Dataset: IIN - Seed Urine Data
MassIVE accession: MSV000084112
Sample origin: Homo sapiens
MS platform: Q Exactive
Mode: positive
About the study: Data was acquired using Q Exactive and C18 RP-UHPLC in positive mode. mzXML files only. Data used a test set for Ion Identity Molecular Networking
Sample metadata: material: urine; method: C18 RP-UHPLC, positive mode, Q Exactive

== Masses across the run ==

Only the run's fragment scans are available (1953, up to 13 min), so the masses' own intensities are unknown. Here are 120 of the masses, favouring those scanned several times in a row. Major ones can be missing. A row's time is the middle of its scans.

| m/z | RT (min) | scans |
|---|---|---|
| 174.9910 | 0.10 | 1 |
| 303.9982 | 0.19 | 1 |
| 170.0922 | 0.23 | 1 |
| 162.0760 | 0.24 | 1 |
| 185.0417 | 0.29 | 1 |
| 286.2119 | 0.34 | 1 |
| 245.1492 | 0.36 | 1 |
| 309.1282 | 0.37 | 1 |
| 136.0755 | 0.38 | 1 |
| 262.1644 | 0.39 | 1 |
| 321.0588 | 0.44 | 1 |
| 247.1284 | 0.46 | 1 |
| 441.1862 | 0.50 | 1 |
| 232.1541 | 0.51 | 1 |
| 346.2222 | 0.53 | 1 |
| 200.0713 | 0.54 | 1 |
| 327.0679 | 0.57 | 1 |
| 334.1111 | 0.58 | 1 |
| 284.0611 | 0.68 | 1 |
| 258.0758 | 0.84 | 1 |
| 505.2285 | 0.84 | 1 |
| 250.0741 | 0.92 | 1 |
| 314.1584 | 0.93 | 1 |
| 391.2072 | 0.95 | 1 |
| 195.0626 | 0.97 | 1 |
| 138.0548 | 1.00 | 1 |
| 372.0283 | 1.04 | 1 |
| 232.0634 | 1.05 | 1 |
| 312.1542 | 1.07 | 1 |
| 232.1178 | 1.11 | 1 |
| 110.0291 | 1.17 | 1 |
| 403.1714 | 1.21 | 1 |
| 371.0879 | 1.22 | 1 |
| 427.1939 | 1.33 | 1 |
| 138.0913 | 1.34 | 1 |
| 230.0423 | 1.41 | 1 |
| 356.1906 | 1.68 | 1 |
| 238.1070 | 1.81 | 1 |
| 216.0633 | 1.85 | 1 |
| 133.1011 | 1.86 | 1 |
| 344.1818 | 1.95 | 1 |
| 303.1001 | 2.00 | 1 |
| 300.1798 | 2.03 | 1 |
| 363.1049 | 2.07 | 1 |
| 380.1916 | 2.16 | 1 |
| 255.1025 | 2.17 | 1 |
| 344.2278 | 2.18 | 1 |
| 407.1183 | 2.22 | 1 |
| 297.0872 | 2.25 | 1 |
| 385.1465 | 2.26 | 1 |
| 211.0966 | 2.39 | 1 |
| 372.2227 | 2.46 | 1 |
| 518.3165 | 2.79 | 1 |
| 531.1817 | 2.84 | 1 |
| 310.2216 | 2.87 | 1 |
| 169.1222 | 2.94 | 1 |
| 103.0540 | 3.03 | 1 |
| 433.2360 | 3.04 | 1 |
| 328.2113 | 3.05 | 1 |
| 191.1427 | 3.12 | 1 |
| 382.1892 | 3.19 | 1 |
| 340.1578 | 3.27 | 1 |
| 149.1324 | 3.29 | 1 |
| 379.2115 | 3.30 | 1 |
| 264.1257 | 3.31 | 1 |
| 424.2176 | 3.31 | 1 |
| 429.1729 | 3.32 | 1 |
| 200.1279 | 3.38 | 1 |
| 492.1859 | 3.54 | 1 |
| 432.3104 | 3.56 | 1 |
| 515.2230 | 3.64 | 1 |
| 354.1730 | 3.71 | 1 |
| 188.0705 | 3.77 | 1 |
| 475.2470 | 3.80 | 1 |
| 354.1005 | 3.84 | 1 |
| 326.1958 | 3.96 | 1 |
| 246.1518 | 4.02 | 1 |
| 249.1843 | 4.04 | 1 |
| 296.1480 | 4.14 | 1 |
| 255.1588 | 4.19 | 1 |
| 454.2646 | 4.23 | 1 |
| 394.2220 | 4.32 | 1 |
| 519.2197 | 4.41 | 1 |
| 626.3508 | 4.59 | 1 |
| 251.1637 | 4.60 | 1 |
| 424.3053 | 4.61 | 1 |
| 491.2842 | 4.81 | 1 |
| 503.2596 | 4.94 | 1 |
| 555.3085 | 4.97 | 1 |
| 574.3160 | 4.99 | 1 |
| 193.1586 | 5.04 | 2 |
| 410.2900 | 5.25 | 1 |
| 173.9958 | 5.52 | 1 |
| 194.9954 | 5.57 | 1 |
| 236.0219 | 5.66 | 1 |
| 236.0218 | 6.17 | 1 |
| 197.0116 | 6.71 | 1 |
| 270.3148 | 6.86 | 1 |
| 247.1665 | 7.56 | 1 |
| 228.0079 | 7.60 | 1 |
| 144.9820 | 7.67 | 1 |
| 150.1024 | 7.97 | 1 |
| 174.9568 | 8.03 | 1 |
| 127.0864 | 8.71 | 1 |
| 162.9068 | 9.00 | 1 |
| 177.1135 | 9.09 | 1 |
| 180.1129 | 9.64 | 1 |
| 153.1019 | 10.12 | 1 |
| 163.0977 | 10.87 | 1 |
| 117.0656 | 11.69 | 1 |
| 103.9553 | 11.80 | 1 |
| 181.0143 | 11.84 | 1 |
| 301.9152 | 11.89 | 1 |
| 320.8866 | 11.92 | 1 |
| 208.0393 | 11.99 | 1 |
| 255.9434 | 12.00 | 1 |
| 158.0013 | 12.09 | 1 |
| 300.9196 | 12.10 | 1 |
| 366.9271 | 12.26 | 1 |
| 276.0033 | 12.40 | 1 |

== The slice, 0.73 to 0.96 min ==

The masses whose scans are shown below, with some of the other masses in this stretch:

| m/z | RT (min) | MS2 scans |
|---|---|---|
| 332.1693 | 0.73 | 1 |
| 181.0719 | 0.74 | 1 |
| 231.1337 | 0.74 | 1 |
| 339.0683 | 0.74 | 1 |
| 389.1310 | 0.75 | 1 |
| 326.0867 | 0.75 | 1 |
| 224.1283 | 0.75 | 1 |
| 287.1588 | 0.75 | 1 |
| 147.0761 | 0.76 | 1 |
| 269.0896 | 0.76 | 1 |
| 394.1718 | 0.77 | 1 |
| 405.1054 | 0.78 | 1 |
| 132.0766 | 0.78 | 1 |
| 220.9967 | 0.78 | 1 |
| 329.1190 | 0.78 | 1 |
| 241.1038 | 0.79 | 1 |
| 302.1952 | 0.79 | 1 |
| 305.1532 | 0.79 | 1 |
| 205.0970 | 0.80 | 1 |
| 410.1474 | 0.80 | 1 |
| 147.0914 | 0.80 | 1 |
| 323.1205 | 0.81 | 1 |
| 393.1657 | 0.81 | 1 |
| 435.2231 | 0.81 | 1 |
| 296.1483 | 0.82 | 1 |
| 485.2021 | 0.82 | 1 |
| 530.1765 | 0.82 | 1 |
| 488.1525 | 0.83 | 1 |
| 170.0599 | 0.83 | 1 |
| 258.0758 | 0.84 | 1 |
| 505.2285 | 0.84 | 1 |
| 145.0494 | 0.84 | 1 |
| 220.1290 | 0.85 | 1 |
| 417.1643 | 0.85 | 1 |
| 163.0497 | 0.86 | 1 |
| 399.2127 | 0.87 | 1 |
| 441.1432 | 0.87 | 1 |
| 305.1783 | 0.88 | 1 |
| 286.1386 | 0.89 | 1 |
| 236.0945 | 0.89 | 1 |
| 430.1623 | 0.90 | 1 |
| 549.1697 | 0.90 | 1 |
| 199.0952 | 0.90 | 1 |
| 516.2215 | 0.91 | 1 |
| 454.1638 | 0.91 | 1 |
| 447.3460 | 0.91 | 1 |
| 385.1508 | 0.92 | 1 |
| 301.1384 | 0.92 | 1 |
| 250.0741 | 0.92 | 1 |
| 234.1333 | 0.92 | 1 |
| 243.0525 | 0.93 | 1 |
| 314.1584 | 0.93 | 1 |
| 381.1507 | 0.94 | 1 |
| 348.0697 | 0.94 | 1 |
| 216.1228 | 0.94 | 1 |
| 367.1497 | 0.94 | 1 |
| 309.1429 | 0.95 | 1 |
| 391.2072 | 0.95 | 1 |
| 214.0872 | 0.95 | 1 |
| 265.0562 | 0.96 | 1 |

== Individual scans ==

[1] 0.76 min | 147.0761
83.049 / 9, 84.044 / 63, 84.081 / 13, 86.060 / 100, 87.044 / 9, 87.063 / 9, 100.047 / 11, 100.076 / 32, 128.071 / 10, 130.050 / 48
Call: The ion is C5H11N2O3+. Estimated probability 1.00.

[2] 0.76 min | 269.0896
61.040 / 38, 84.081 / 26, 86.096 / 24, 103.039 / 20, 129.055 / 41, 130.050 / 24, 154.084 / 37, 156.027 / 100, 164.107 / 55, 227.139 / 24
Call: Likely formula C10H18N2O4 ([M+K]+, ion C10H18KN2O4+). Estimated probability 0.89. Likely class: Carboxylic acids and derivatives. This ion alone may not settle the call.

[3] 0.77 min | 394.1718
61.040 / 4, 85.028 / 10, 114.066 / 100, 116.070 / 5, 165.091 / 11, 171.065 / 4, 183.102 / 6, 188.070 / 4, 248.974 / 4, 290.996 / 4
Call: Fragments with one fitting formula: 114.066 C4H8N3O+, 85.028 C4H5O2+. Candidate ion formulas, none certain: C17H24N5O6+, score 0.21.

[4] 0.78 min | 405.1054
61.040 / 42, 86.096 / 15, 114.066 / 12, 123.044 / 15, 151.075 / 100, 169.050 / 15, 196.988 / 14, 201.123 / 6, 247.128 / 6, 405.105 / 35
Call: Candidate ion formulas, none certain: C15H22N2O9P+, score 0.53. If right, neutral C15H21N2O9P, [M+H]+. Under C15H22N2O9P+: assigned ions: 247.128 C10H19N2O5+, 201.123 C9H17N2O3+, 169.050 C8H9O4+, 151.075 C9H11O2+, 123.044 C7H7O2+, 86.096 C5H12N+.

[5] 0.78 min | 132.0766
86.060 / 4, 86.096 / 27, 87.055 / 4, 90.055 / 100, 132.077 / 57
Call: Tentatively Creatine, CN(CC(=O)O)C(=N)N (C4H9N3O2, [M+H]+). Estimated probability 0.64. Likely class: Carboxylic acids and derivatives.
Ranked candidates for C4H9N3O2 [M+H]+: Creatine, CN(CC(=O)O)C(=N)N (0.64) | not listed (0.36)

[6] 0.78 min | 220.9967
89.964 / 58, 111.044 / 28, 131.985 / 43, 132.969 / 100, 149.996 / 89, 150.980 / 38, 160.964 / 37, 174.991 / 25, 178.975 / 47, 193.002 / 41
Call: Probably not a sample metabolite as such: iron adduct ion, FeC3H9N4O4+. Estimated probability 0.91.

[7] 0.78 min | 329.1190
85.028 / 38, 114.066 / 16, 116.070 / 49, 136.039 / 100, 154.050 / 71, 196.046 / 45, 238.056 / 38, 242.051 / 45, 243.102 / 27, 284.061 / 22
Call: Precursor loses C2H7N to 284.061, C3H9NO2 to 238.056. Fragments with one fitting formula: 116.070 C5H10NO2+, 114.066 C4H8N3O+, 85.028 C4H5O2+.

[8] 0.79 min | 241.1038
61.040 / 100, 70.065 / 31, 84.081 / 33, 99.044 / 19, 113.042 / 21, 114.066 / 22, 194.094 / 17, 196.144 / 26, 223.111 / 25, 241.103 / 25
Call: Precursor loses C6H12O6 to 61.040. Ion formula probably C7H17N2O7+. This ion alone may not settle the call. Estimated probability 0.82.

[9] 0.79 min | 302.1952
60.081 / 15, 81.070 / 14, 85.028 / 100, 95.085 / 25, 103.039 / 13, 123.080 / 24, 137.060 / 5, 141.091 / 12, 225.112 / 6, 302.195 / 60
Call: Fragments are those of a acylcarnitine. Mass fits CAR 8:1;O, C15H27NO5, as [M+H]+. The places of the oxygens and of any double bond are not determined.

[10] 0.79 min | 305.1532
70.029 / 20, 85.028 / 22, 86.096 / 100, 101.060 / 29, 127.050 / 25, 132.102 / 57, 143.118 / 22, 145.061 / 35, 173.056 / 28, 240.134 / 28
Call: Fragments with one fitting formula: 173.056 C6H9N2O4+, 145.061 C5H9N2O3+, 132.102 C6H14NO2+, 101.060 C5H9O2+, 86.096 C5H12N+. Candidate ion formulas, none certain: C13H25N2O4S+, score 0.20.

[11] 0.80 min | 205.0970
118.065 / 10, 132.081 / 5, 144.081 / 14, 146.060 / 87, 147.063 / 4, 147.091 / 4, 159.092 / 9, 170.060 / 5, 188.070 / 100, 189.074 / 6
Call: Putatively Tryptophan (C11H12N2O2, [M+H]+): NC(Cc1c[nH]c2ccccc12)C(=O)O Ambiguous: O=C(O)CNCc1c[nH]c2ccccc12 fits too.

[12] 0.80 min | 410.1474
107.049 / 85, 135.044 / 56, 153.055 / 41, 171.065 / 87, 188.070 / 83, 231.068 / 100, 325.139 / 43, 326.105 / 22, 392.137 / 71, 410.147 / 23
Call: Precursor loses H2O to 392.137. Fragments with one fitting formula: 153.055 C8H9O3+, 107.049 C7H7O+. Candidate ion formulas, none certain: C18H25N3O6P+, score 0.09.

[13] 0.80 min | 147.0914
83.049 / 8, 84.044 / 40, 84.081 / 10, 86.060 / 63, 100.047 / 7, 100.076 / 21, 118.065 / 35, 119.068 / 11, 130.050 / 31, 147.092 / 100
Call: Ion formula probably C9H11N2+. A better scan would help confirm this.

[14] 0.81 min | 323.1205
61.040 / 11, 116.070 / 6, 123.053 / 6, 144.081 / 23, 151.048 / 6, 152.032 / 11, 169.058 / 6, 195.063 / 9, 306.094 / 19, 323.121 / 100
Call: Precursor loses NH3 to 306.094. Likely formula C13H20N2O6 ([M+Na]+, ion C13H20N2NaO6+). Estimated probability 0.83. Likely class: Carboxylic acids and derivatives. A better scan would help confirm this.

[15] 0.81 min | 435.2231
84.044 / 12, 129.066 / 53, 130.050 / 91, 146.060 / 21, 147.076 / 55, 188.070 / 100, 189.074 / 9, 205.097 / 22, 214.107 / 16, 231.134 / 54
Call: Ion formula probably C21H31N4O6+. Estimated probability 0.51.

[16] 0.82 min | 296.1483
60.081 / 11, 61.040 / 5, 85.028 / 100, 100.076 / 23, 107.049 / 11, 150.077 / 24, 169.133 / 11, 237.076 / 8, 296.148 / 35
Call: Assigned product ions: 107.049 C7H7O+, 100.076 C5H10NO+, 85.028 C4H5O2+, 60.081 C3H10N+. Likely formula C15H21NO5 ([M+H]+, ion C15H22NO5+). Estimated probability 0.86.
Ranked candidates for C15H21NO5 [M+H]+: 4-hydroxyphenylacetoylcarnitine, C[N+](C)(C)CC(CC(=O)[O-])OC(=O)Cc1ccc(O)cc1 (0.26) | not listed (0.74)

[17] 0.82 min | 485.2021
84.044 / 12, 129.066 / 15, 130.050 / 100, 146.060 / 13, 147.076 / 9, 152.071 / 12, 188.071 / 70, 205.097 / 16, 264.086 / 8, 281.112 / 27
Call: Assigned ions: 281.112 C13H17N2O5+, 205.097 C11H13N2O2+, 188.071 C11H10NO2+, 130.050 C5H8NO3+. Likely formula C24H28N4O7 ([M+H]+, ion C24H29N4O7+). Estimated probability 0.75.

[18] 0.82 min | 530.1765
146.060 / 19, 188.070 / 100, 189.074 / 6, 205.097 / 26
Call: Candidate ion formulas, none certain: C25H28N3O10+, score 0.11.

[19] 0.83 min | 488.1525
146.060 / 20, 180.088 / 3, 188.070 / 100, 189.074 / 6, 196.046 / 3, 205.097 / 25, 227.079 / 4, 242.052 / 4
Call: No annotation.

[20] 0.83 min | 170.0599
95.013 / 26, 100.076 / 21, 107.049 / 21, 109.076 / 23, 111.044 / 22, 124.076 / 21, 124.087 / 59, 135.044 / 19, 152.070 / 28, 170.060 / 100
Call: The ion is C11H8NO+. This ion alone may not settle the call.

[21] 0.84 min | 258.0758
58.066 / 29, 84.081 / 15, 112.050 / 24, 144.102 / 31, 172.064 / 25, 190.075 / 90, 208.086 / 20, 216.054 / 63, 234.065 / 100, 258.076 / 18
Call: Fragments with one fitting formula: 144.102 C7H14NO2+, 112.050 C4H6N3O+, 84.081 C5H10N+, 58.066 C3H8N+.

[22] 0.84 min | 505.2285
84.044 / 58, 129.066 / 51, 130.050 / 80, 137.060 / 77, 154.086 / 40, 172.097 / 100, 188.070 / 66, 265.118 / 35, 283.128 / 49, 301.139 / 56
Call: Likely formula C24H32N4O8 ([M+H]+, ion C24H33N4O8+). Estimated probability 0.96. Likely class: Carboxylic acids and derivatives.

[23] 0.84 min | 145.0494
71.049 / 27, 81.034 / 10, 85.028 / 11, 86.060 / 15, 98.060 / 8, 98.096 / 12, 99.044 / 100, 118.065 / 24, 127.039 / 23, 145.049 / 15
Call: The ion is C6H9O4+. Estimated probability 1.00.

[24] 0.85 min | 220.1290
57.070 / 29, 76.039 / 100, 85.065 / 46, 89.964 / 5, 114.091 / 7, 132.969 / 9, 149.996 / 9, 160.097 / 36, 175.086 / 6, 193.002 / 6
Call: Fragments with one fitting formula: 160.097 C7H14NO3+, 114.091 C6H12NO+, 85.065 C5H9O+, 76.039 C2H6NO2+, 57.070 C4H9+. Candidate ion formulas, none certain: C8H18N3O4+, score 0.24.

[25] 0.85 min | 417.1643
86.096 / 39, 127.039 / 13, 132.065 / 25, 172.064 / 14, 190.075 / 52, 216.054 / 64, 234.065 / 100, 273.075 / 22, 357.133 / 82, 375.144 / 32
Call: Fragments with one fitting formula: 132.065 C5H10NO3+, 127.039 C6H7O3+, 86.096 C5H12N+.

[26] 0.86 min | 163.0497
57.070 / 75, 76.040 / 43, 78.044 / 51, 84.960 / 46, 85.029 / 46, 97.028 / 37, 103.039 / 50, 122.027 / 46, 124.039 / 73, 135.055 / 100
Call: Precursor loses CO to 135.055. Ion formula probably C8H7N2O2+.

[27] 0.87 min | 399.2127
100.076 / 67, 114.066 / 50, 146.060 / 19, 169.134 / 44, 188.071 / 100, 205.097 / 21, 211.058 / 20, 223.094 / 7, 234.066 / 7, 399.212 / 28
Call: Fragments with one fitting formula: 169.134 C9H17N2O+, 114.066 C4H8N3O+, 100.076 C5H10NO+.

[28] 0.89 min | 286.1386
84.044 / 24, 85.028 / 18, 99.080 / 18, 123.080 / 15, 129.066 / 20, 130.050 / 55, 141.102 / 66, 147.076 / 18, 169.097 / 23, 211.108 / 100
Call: Precursor loses C2H5NO2 to 211.108. Fragment formulas: 211.108 C10H15N2O3+, 141.102 C7H13N2O+, 130.050 C5H8NO3+. Likely formula C12H19N3O5 ([M+H]+, ion C12H20N3O5+). Estimated probability 0.75. Likely class: Carboxylic acids and derivatives.

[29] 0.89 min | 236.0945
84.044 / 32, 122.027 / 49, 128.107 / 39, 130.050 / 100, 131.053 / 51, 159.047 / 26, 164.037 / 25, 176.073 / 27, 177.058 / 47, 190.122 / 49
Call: Assigned product ions: 177.058 C7H13O3S+, 131.053 C6H11OS+, 130.050 C5H8NO3+, 122.027 C3H8NO2S+. Likely formula C9H17NO4S ([M+H]+, ion C9H18NO4S+). Estimated probability 0.95. Likely class: Carboxylic acids and derivatives.
Ranked candidates for C9H17NO4S [M+H]+: 2-acetamido-3-(4-hydroxybutan-2-ylsulfanyl)propanoic acid, CC(=O)NC(CSC(C)CCO)C(=O)O (0.12) | CC(=O)NC(CSCC(C)CO)C(=O)O (0.05) | not listed (0.83)

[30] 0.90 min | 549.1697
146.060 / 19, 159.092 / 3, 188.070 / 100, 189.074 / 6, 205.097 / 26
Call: No annotation.

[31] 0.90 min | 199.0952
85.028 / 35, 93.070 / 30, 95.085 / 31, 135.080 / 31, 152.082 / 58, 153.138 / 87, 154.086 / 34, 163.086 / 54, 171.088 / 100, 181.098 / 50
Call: Precursor loses CH2O2 + H2O to 135.080. Fragments with one fitting formula: 171.088 C6H11N4O2+, 154.086 C8H12NO2+, 152.082 C7H10N3O+, 135.080 C9H11O+, 85.028 C4H5O2+.

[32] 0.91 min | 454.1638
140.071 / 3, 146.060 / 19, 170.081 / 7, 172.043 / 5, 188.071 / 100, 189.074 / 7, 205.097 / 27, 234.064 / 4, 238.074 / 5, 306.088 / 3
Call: Fragments with one fitting formula: 170.081 C8H12NO3+. Candidate ion formulas, none certain: C20H28N3O7S+, score 0.61. If right, neutral C20H27N3O7S, [M+H]+.

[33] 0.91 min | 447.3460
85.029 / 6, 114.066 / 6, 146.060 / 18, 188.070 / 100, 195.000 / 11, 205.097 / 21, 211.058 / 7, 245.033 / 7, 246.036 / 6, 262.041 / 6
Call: Fragments with one fitting formula: 114.066 C4H8N3O+, 85.029 C4H5O2+.

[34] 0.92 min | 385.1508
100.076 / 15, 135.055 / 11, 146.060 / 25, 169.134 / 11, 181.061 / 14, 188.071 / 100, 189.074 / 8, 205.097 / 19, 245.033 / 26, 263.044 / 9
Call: Fragments with one fitting formula: 169.134 C9H17N2O+, 100.076 C5H10NO+.

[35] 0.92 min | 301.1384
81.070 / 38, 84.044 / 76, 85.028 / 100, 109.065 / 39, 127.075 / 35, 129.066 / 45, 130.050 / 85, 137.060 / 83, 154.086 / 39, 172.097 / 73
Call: Likely formula C13H20N2O6 ([M+H]+, ion C13H21N2O6+). Estimated probability 0.94. Likely class: Carboxylic acids and derivatives.

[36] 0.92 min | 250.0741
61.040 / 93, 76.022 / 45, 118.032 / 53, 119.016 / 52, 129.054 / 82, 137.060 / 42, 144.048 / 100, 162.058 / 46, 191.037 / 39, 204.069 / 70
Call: Assigned ions: 204.069 C8H14NO3S+, 144.048 C6H10NOS+, 129.054 C6H9O3+. Likely formula C9H15NO5S ([M+H]+, ion C9H16NO5S+). Estimated probability 0.99.
Ranked candidates for C9H15NO5S [M+H]+: CC(=O)NC(CSCC(C)C(=O)O)C(=O)O (0.16) | 3-[(2R)-2-acetamido-2-carboxyethyl]sulfanylbutanoic acid, CC(=O)NC(CSC(C)CC(=O)O)C(=O)O (0.10) | not listed (0.74)

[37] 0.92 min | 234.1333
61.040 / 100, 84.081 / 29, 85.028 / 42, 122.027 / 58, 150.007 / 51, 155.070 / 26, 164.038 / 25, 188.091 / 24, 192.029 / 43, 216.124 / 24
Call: Precursor loses C2H6O to 188.091. The ion is C10H20NO5+. A better scan would help confirm this. Some main peaks are unassigned, so the spectrum may be mixed.

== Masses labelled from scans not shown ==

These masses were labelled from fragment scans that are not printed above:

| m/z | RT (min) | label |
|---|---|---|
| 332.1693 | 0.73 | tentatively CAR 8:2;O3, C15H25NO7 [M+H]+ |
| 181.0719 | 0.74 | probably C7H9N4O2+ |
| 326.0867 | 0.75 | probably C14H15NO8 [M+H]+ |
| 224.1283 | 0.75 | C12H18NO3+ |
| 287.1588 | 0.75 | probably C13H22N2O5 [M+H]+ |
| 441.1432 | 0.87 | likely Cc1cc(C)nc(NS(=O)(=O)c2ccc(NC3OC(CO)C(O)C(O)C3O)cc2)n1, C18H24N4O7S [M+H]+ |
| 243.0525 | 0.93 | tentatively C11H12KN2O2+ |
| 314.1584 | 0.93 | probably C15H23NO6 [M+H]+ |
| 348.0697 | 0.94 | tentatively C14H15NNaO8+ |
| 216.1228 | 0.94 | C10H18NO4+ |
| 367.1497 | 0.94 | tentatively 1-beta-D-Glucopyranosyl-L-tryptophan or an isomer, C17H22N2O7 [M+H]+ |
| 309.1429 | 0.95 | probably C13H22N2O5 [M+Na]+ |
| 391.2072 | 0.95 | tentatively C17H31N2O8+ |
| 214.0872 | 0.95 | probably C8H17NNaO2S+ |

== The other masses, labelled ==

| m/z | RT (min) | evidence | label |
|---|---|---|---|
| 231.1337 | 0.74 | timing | probably [M+H]+ of the molecule that gives 269.0896 (C10H18N2O4) |
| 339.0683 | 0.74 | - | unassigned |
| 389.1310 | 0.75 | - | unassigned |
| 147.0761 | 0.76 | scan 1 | C5H11N2O3+ |
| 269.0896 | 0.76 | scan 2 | probably C10H18N2O4 [M+K]+ |
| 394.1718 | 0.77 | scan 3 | unassigned |
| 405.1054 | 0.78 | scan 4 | unassigned |
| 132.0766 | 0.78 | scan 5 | tentatively Creatine, C4H9N3O2 [M+H]+ |
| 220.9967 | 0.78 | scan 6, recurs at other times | probably an iron adduct ion (perhaps background, or a peak's tail) |
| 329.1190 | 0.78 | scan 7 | unassigned |
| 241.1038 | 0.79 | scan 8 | tentatively C7H17N2O7+ |
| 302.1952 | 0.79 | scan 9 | CAR 8:1;O, C15H27NO5 [M+H]+ |
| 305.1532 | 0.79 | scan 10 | unassigned |
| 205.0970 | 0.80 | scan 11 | putatively Tryptophan or an isomer, C11H12N2O2 [M+H]+ |
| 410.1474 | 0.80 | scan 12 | unassigned |
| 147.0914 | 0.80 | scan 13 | tentatively C9H11N2+ |
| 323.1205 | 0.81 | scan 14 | probably C13H20N2O6 [M+Na]+ |
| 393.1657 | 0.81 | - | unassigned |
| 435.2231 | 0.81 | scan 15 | tentatively C21H31N4O6+ |
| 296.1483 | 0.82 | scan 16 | probably C15H21NO5 [M+H]+ |
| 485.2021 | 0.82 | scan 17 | probably C24H28N4O7 [M+H]+ |
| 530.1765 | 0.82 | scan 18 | unassigned |
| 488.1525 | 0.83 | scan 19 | unassigned |
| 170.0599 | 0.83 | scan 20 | probably C11H8NO+ |
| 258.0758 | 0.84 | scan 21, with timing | probably [M+Na]+ of the molecule that gives 236.0945 (C9H17NO4S) |
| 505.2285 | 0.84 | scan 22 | probably C24H32N4O8 [M+H]+ |
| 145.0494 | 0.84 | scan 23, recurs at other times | C6H9O4+ (perhaps background, or a peak's tail) |
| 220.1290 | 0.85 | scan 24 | unassigned |
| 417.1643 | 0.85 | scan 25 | unassigned |
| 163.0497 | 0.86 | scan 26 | tentatively C8H7N2O2+ |
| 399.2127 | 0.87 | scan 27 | unassigned |
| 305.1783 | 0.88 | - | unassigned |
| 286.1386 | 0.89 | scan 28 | probably C12H19N3O5 [M+H]+ |
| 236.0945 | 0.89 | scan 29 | probably C9H17NO4S [M+H]+ |
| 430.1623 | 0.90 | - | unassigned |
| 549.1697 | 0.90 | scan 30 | unassigned |
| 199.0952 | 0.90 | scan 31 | unassigned |
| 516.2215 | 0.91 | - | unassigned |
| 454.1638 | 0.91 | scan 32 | unassigned |
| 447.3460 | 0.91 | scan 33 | unassigned |
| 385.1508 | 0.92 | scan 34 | unassigned |
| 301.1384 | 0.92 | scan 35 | probably C13H20N2O6 [M+H]+ |
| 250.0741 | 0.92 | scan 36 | probably C9H15NO5S [M+H]+ |
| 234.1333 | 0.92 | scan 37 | probably C10H20NO5+ (the spectrum may be mixed) |
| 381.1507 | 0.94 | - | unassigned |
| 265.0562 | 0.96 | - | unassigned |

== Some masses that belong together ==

- At 0.76 min, 2 masses probably come from one molecule, C10H18N2O4: 269.0896 [M+K]+ and 231.1337 [M+H]+.
- At 0.89 min, 2 masses probably come from one molecule, C9H17NO4S: 236.0945 [M+H]+ and 258.0758 [M+Na]+.